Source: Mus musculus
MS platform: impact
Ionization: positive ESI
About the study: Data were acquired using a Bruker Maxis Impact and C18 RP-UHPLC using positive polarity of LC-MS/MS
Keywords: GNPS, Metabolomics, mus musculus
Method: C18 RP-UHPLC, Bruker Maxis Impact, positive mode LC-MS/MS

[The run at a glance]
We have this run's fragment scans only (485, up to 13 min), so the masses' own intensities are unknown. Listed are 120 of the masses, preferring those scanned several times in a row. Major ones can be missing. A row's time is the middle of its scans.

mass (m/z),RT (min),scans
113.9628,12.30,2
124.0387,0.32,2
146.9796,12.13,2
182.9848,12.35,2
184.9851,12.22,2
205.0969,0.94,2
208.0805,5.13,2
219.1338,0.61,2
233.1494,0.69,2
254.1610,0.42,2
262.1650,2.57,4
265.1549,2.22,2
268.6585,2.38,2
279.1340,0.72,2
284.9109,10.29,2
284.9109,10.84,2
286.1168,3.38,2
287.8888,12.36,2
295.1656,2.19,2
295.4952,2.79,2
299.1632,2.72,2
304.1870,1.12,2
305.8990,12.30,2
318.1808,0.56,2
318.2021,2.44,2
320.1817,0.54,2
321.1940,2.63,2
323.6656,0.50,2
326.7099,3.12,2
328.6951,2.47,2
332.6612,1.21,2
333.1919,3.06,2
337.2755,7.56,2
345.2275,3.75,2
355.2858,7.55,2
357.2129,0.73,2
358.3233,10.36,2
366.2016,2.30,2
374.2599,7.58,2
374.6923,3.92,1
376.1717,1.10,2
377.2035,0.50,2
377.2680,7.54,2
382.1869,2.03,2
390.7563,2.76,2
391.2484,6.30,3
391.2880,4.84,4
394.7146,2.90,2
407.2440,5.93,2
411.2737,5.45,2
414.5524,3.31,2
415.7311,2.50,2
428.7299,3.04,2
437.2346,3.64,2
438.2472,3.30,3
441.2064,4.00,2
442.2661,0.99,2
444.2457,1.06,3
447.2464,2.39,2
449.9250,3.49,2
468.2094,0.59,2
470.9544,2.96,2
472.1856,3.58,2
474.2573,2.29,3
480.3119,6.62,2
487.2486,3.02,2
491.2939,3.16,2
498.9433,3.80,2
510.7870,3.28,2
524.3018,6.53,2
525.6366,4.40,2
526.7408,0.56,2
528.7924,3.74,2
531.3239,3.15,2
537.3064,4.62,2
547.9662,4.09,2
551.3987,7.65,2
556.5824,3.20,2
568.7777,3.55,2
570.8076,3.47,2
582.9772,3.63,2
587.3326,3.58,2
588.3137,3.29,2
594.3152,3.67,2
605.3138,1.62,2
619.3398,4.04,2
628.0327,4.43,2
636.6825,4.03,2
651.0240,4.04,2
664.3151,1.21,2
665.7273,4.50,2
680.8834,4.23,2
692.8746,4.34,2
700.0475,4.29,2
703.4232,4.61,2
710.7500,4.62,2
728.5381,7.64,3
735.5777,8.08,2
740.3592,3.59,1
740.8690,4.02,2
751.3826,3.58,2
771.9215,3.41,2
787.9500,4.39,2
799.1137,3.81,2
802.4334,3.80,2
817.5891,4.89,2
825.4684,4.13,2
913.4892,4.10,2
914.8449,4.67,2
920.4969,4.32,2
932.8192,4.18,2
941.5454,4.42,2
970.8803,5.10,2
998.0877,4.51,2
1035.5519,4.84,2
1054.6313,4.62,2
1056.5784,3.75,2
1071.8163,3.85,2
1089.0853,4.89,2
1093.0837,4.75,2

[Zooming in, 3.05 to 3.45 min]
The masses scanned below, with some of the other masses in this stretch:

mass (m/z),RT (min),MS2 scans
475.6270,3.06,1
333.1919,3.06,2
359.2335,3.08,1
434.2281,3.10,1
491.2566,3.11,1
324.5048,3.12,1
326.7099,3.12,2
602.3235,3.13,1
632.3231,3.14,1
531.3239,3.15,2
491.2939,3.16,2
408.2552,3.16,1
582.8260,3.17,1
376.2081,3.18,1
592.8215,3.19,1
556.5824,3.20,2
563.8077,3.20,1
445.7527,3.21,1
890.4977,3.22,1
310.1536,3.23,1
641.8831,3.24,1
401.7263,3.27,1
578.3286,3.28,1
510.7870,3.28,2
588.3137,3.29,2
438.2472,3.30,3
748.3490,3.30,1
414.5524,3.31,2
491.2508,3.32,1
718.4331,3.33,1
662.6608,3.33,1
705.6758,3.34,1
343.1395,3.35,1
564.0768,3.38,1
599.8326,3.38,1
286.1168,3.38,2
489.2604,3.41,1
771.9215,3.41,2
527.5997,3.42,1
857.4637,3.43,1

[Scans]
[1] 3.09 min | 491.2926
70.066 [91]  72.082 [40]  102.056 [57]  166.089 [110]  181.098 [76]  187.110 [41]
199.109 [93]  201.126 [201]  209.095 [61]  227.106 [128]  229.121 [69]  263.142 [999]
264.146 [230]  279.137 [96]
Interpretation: Likely formula C25H38N4O6 ([M+H]+, ion C25H39N4O6+). This scan alone may not settle the call. Confidence 0.88.
Peak formulas, by exact mass:
- m/z 70.066 C4H8N+
- m/z 72.082 C4H10N+
- m/z 102.056 C4H8NO2+
- m/z 181.098 C9H13N2O2+
- m/z 199.109 C9H15N2O3+
- m/z 227.106 C15H15O2+
- m/z 263.142 C19H19O+
Candidates for C25H38N4O6 [M+H]+, with the chance of each:
- CCC(C)C(NC(=O)C(N)C(C)C)C(=O)N1CCCC1C(=O)NC(Cc1ccc(O)cc1)C(=O)O (in silico) 0.04
- CC(C)CC(N)C(=O)NC(C(=O)N1CCCC1C(=O)NC(Cc1ccc(O)cc1)C(=O)O)C(C)C (in silico) 0.03
- CCC(C)C(N)C(=O)NC(C(=O)N1CCCC1C(=O)NC(Cc1ccc(O)cc1)C(=O)O)C(C)C (in silico) 0.03
- not listed 0.90

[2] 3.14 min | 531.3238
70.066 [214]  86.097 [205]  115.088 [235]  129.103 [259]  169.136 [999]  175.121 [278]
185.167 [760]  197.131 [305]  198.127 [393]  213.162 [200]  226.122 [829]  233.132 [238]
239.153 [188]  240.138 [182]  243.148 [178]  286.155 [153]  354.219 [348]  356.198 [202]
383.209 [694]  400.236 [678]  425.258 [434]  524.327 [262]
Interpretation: By mass alone: 115.088 C5H11N2O+, 86.097 C5H12N+, 70.066 C4H8N+. Often a marker: 86.097 (leucine or isoleucine immonium), 70.066 (proline immonium); isomers are possible. Formula: undetermined. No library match.

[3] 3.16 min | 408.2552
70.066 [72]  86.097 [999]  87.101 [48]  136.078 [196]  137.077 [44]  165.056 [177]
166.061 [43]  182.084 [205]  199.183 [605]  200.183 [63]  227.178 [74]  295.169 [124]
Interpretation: [M+H]+ of C21H33N3O5; a weak lead is Ile-Ile-Tyr, CCC(C)C(N)C(=O)NC(C(=O)NC(Cc1ccc(O)cc1)C(=O)O)C(C)CC or something close to it. Confidence 0.52. Likely class: Polypeptides.
Peak formulas, by exact mass:
- m/z 70.066 C4H8N+
- m/z 86.097 C5H12N+
- m/z 165.056 C9H9O3+
- m/z 199.183 C11H23N2O+
- m/z 227.178 C17H23+ loss of C4H11N3O5
Candidates for C21H33N3O5 [M+H]+, with the chance of each:
- Ile-Ile-Tyr, CCC(C)C(N)C(=O)NC(C(=O)NC(Cc1ccc(O)cc1)C(=O)O)C(C)CC 0.13
- Ile-Leu-Tyr, CCC(C)C(N)C(=O)NC(CC(C)C)C(=O)NC(Cc1ccc(O)cc1)C(=O)O 0.08
- Leu-Leu-Tyr, CC(C)CC(N)C(=O)NC(CC(C)C)C(=O)NC(Cc1ccc(O)cc1)C(=O)O 0.06
- Leu-Ile-Tyr, CCC(C)C(NC(=O)C(N)CC(C)C)C(=O)NC(Cc1ccc(O)cc1)C(=O)O 0.06
- not listed 0.67

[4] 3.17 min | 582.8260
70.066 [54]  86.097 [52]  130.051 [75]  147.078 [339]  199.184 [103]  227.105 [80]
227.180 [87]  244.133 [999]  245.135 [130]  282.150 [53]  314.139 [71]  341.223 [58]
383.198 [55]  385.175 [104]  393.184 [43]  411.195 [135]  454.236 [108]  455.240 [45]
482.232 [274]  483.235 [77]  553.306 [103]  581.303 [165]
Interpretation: By mass alone: 86.097 C5H12N+, 70.066 C4H8N+. Formula: undetermined. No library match.

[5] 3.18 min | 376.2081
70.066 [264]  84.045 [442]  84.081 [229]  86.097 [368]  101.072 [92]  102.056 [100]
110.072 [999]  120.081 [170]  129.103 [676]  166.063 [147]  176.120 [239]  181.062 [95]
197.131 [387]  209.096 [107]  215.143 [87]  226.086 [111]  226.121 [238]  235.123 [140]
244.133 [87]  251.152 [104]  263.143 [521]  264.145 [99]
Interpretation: By mass alone: 102.056 C4H8NO2+, 101.072 C4H9N2O+, 86.097 C5H12N+, 84.081 C5H10N+, 84.045 C4H6NO+, 70.066 C4H8N+. Often a marker: 86.097 (leucine or isoleucine immonium), 84.081 (lysine or pipecolate immonium), 84.045 (glutamate or glutamine fragment); isomers are possible. Ranked ion formulas (unconfirmed): C20H30N3O2S+ 0.13. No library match.

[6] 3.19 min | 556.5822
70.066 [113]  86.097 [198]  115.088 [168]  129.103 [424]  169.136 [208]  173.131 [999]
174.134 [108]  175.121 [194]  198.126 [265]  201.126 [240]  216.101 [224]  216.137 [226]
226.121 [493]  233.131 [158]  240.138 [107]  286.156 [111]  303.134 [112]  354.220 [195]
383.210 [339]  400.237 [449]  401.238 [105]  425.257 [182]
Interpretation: By mass alone: 115.088 C5H11N2O+, 86.097 C5H12N+, 70.066 C4H8N+. Often a marker: 86.097 (leucine or isoleucine immonium); isomers are possible. Formula: undetermined. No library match.

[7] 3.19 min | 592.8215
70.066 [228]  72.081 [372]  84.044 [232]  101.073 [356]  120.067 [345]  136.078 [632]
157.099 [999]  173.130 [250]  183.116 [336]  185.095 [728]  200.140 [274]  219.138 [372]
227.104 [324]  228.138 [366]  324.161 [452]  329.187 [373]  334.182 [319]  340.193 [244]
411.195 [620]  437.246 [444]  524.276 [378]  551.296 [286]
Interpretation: By mass alone: 101.073 C4H9N2O+, 72.081 C4H10N+, 70.066 C4H8N+. Often a marker: 70.066 (proline immonium); isomers are possible. Formula: undetermined. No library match.

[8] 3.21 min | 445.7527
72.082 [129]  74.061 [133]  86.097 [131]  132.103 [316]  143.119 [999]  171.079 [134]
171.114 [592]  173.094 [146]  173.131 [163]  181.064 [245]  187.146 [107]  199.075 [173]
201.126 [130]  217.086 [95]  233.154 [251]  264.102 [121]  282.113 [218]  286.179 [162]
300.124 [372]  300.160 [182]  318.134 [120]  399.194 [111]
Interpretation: By mass alone: 86.097 C5H12N+, 74.061 C3H8NO+, 72.082 C4H10N+. Formula: undetermined. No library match.

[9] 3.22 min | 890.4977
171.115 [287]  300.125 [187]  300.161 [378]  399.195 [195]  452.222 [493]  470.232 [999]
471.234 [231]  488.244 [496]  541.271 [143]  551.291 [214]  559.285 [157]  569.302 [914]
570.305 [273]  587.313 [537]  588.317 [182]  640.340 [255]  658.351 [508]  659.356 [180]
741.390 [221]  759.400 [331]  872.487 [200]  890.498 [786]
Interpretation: Ion formula probably C42H68N9O12+. This ion alone may not settle the call. Confidence 0.53.
Peak formulas, by exact mass:
- m/z 171.115 C13H15+
- m/z 872.487 C42H66N9O11+ loss of H2O
- m/z 890.498 C42H68N9O12+ (precursor)

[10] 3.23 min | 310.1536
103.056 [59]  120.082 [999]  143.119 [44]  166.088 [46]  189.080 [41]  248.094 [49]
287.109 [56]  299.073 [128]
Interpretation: Ranked ion formulas (unconfirmed): C18H20N3O2+ 0.15. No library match.

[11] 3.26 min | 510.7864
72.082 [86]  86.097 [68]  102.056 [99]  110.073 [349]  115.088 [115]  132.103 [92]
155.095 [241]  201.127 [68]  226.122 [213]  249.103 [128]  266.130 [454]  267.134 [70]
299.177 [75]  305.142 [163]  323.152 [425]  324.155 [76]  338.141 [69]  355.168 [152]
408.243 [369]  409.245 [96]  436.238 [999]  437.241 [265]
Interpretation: By mass alone: 115.088 C5H11N2O+, 102.056 C4H8NO2+, 86.097 C5H12N+, 72.082 C4H10N+. Formula: undetermined. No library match.

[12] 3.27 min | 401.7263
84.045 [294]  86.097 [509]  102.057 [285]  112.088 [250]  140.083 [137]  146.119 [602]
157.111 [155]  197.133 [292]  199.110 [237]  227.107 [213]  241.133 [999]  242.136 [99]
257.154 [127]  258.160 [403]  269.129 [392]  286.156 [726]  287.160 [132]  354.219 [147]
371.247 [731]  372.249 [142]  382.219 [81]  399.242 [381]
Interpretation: By mass alone: 146.119 C7H16NO2+, 102.057 C4H8NO2+, 86.097 C5H12N+, 84.045 C4H6NO+. Often a marker: 86.097 (leucine or isoleucine immonium), 84.045 (glutamate or glutamine fragment); isomers are possible. Formula: undetermined. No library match.

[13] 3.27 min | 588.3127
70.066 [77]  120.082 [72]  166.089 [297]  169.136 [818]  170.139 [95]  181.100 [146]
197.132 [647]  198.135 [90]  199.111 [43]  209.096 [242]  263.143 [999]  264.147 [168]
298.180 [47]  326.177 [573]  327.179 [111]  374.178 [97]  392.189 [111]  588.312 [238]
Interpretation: Likely CC(C)C(NC(=O)C1CCCN1)C(=O)NC(CCC(=O)O)C(=O)N1CCCC1C(=O)NC(Cc1ccccc1)C(=O)O or a close isomer (C29H41N5O8, [M+H]+). Confidence 0.73. Likely class: Polypeptides. This scan alone may not settle the call.
Peak formulas, by exact mass:
- m/z 70.066 C4H8N+
- m/z 120.082 C8H10N+
- m/z 181.100 C14H13+
- m/z 197.132 C15H17+
- m/z 199.111 C14H15O+
- m/z 209.096 C15H13O+
- m/z 263.143 C19H19O+
- m/z 298.180 C19H24NO2+
- m/z 326.177 C20H24NO3+

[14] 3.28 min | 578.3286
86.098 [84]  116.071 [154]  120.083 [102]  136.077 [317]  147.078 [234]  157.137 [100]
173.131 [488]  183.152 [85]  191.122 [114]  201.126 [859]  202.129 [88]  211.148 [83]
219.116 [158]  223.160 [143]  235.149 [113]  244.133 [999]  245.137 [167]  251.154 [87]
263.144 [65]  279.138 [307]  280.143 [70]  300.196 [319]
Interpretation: Likely formula C28H43N5O8 ([M+H]+, ion C28H44N5O8+). This scan alone may not settle the call. Confidence 0.84.
Peak formulas, by exact mass:
- m/z 86.098 C5H12N+
- m/z 116.071 C5H10NO2+
- m/z 136.077 C8H10NO+
- m/z 173.131 C13H17+
- m/z 201.126 C14H17O+
- m/z 211.148 C16H19+
- m/z 219.116 C17H15+
- m/z 235.149 C18H19+
- m/z 244.133 C15H18NO2+
- m/z 251.154 C17H19N2+
- m/z 263.144 C19H19O+
- m/z 279.138 C19H19O2+
- m/z 300.196 C19H26NO2+

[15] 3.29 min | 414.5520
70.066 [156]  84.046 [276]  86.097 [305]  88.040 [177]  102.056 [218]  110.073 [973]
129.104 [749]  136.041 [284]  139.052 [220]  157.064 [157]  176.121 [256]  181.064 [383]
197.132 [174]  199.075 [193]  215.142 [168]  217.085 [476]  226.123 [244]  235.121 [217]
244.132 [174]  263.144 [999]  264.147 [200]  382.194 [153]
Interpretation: By mass alone: 129.104 C6H13N2O+, 102.056 C4H8NO2+, 88.040 C3H6NO2+, 86.097 C5H12N+, 84.046 C4H6NO+, 70.066 C4H8N+. Often a marker: 86.097 (leucine or isoleucine immonium), 84.046 (glutamate or glutamine fragment), 70.066 (proline immonium); isomers are possible. Formula: undetermined. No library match.

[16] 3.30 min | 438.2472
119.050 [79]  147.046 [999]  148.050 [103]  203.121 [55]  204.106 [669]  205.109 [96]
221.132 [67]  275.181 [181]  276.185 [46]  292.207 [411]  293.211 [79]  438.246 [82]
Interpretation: [M+H]+ of C25H31N3O4; best candidate, uncertain: Dicoumaroyl Spermidine, O=C(C=Cc1ccc(O)cc1)NCCCCNCCCNC(=O)C=Cc1ccc(O)cc1. Some main peaks are unassigned, so the spectrum may be mixed.

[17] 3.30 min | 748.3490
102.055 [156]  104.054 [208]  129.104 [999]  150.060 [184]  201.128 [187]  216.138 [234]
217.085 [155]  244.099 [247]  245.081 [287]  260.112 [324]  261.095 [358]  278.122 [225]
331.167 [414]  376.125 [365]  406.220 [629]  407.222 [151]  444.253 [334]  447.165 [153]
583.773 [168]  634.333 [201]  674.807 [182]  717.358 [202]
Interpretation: By mass alone: 102.055 C4H8NO2+. Formula: undetermined. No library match.

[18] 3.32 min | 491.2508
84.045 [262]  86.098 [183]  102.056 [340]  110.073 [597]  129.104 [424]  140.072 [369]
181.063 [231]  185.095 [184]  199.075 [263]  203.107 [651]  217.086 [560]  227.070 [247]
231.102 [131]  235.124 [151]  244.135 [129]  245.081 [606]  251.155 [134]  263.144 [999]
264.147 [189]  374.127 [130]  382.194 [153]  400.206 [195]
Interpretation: By mass alone: 140.072 C7H10NO2+, 129.104 C6H13N2O+, 102.056 C4H8NO2+, 86.098 C5H12N+, 84.045 C4H6NO+. Often a marker: 86.098 (leucine or isoleucine immonium), 84.045 (glutamate or glutamine fragment); isomers are possible. Formula: undetermined. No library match.

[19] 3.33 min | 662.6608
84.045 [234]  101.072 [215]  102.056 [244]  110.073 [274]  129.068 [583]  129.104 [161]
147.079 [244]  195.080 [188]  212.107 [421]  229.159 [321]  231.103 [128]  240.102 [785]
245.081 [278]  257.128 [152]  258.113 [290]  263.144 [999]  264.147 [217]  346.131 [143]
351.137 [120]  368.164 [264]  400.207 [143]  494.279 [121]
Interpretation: By mass alone: 102.056 C4H8NO2+, 101.072 C4H9N2O+, 84.045 C4H6NO+. Often a marker: 84.045 (glutamate or glutamine fragment); isomers are possible. Formula: undetermined. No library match.

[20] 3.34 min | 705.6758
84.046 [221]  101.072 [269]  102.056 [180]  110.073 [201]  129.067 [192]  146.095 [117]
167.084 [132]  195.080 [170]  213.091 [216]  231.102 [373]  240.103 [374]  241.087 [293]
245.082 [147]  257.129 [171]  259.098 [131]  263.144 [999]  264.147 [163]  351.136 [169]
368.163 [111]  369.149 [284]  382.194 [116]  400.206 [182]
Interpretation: By mass alone: 102.056 C4H8NO2+, 101.072 C4H9N2O+, 84.046 C4H6NO+. Often a marker: 84.046 (glutamate or glutamine fragment); isomers are possible. Formula: undetermined. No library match.

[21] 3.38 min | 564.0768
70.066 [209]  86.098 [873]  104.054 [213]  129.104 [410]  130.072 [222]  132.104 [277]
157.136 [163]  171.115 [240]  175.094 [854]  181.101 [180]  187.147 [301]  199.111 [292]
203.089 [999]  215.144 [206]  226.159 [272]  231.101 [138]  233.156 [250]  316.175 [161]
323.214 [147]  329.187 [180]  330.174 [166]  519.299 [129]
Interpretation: By mass alone: 132.104 C6H14NO2+, 86.098 C5H12N+, 70.066 C4H8N+. Often a marker: 86.098 (leucine or isoleucine immonium), 70.066 (proline immonium); isomers are possible. Formula: undetermined. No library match.

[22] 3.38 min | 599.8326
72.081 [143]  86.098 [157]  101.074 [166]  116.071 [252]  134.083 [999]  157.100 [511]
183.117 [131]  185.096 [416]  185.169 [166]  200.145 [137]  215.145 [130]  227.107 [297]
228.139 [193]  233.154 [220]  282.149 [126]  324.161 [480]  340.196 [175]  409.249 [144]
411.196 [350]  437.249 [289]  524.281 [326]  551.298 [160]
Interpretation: By mass alone: 116.071 C5H10NO2+, 86.098 C5H12N+, 72.081 C4H10N+. Often a marker: 86.098 (leucine or isoleucine immonium); isomers are possible. Formula: undetermined. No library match.

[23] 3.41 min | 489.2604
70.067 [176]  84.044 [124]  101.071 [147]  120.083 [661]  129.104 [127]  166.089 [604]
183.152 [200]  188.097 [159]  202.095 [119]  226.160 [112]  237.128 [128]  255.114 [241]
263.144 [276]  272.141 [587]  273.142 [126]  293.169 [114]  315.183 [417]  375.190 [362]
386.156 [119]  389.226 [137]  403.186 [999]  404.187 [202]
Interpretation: By mass alone: 129.104 C6H13N2O+, 101.071 C4H9N2O+. Ranked ion formulas (unconfirmed): C30H37N2O2S+ 0.08. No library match.

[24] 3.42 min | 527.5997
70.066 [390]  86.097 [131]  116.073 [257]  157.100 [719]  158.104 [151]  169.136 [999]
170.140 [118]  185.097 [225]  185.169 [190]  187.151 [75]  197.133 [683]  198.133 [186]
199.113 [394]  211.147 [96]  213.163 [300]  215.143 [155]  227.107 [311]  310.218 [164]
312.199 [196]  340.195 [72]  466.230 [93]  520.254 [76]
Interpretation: By mass alone: 86.097 C5H12N+, 70.066 C4H8N+. Often a marker: 70.066 (proline immonium); isomers are possible. Formula: undetermined. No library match.

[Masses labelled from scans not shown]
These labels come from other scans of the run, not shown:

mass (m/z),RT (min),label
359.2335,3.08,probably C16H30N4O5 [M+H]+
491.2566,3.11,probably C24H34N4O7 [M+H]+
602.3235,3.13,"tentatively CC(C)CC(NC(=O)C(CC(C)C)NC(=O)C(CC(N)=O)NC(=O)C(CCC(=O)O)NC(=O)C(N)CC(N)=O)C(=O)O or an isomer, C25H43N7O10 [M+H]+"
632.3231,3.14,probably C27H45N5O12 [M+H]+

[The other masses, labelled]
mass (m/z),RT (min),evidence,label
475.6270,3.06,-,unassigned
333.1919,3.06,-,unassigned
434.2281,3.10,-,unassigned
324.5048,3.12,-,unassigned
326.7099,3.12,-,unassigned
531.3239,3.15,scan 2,unassigned
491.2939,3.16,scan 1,probably C25H38N4O6 [M+H]+
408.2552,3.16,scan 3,"tentatively Ile-Ile-Tyr or an isomer, C21H33N3O5 [M+H]+"
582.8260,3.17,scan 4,unassigned
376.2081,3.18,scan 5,unassigned
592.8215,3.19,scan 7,unassigned
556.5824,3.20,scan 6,unassigned
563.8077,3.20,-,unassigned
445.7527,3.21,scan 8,unassigned
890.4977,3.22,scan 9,tentatively C42H68N9O12+
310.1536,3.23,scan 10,unassigned
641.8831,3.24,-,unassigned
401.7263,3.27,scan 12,unassigned
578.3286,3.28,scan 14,probably C28H43N5O8 [M+H]+
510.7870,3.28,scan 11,unassigned
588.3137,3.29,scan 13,"likely CC(C)C(NC(=O)C1CCCN1)C(=O)NC(CCC(=O)O)C(=O)N1CCCC1C(=O)NC(Cc1ccccc1)C(=O)O or an isomer, C29H41N5O8 [M+H]+"
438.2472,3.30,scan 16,"tentatively Dicoumaroyl Spermidine, C25H31N3O4 [M+H]+ (the spectrum may be mixed)"
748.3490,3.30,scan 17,unassigned
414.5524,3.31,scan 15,unassigned
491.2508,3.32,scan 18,unassigned
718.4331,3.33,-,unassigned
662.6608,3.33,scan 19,unassigned
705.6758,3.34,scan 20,unassigned
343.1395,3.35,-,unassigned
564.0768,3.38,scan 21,unassigned
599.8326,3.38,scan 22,unassigned
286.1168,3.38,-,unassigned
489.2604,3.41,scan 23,unassigned
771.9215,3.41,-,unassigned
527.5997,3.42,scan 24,unassigned
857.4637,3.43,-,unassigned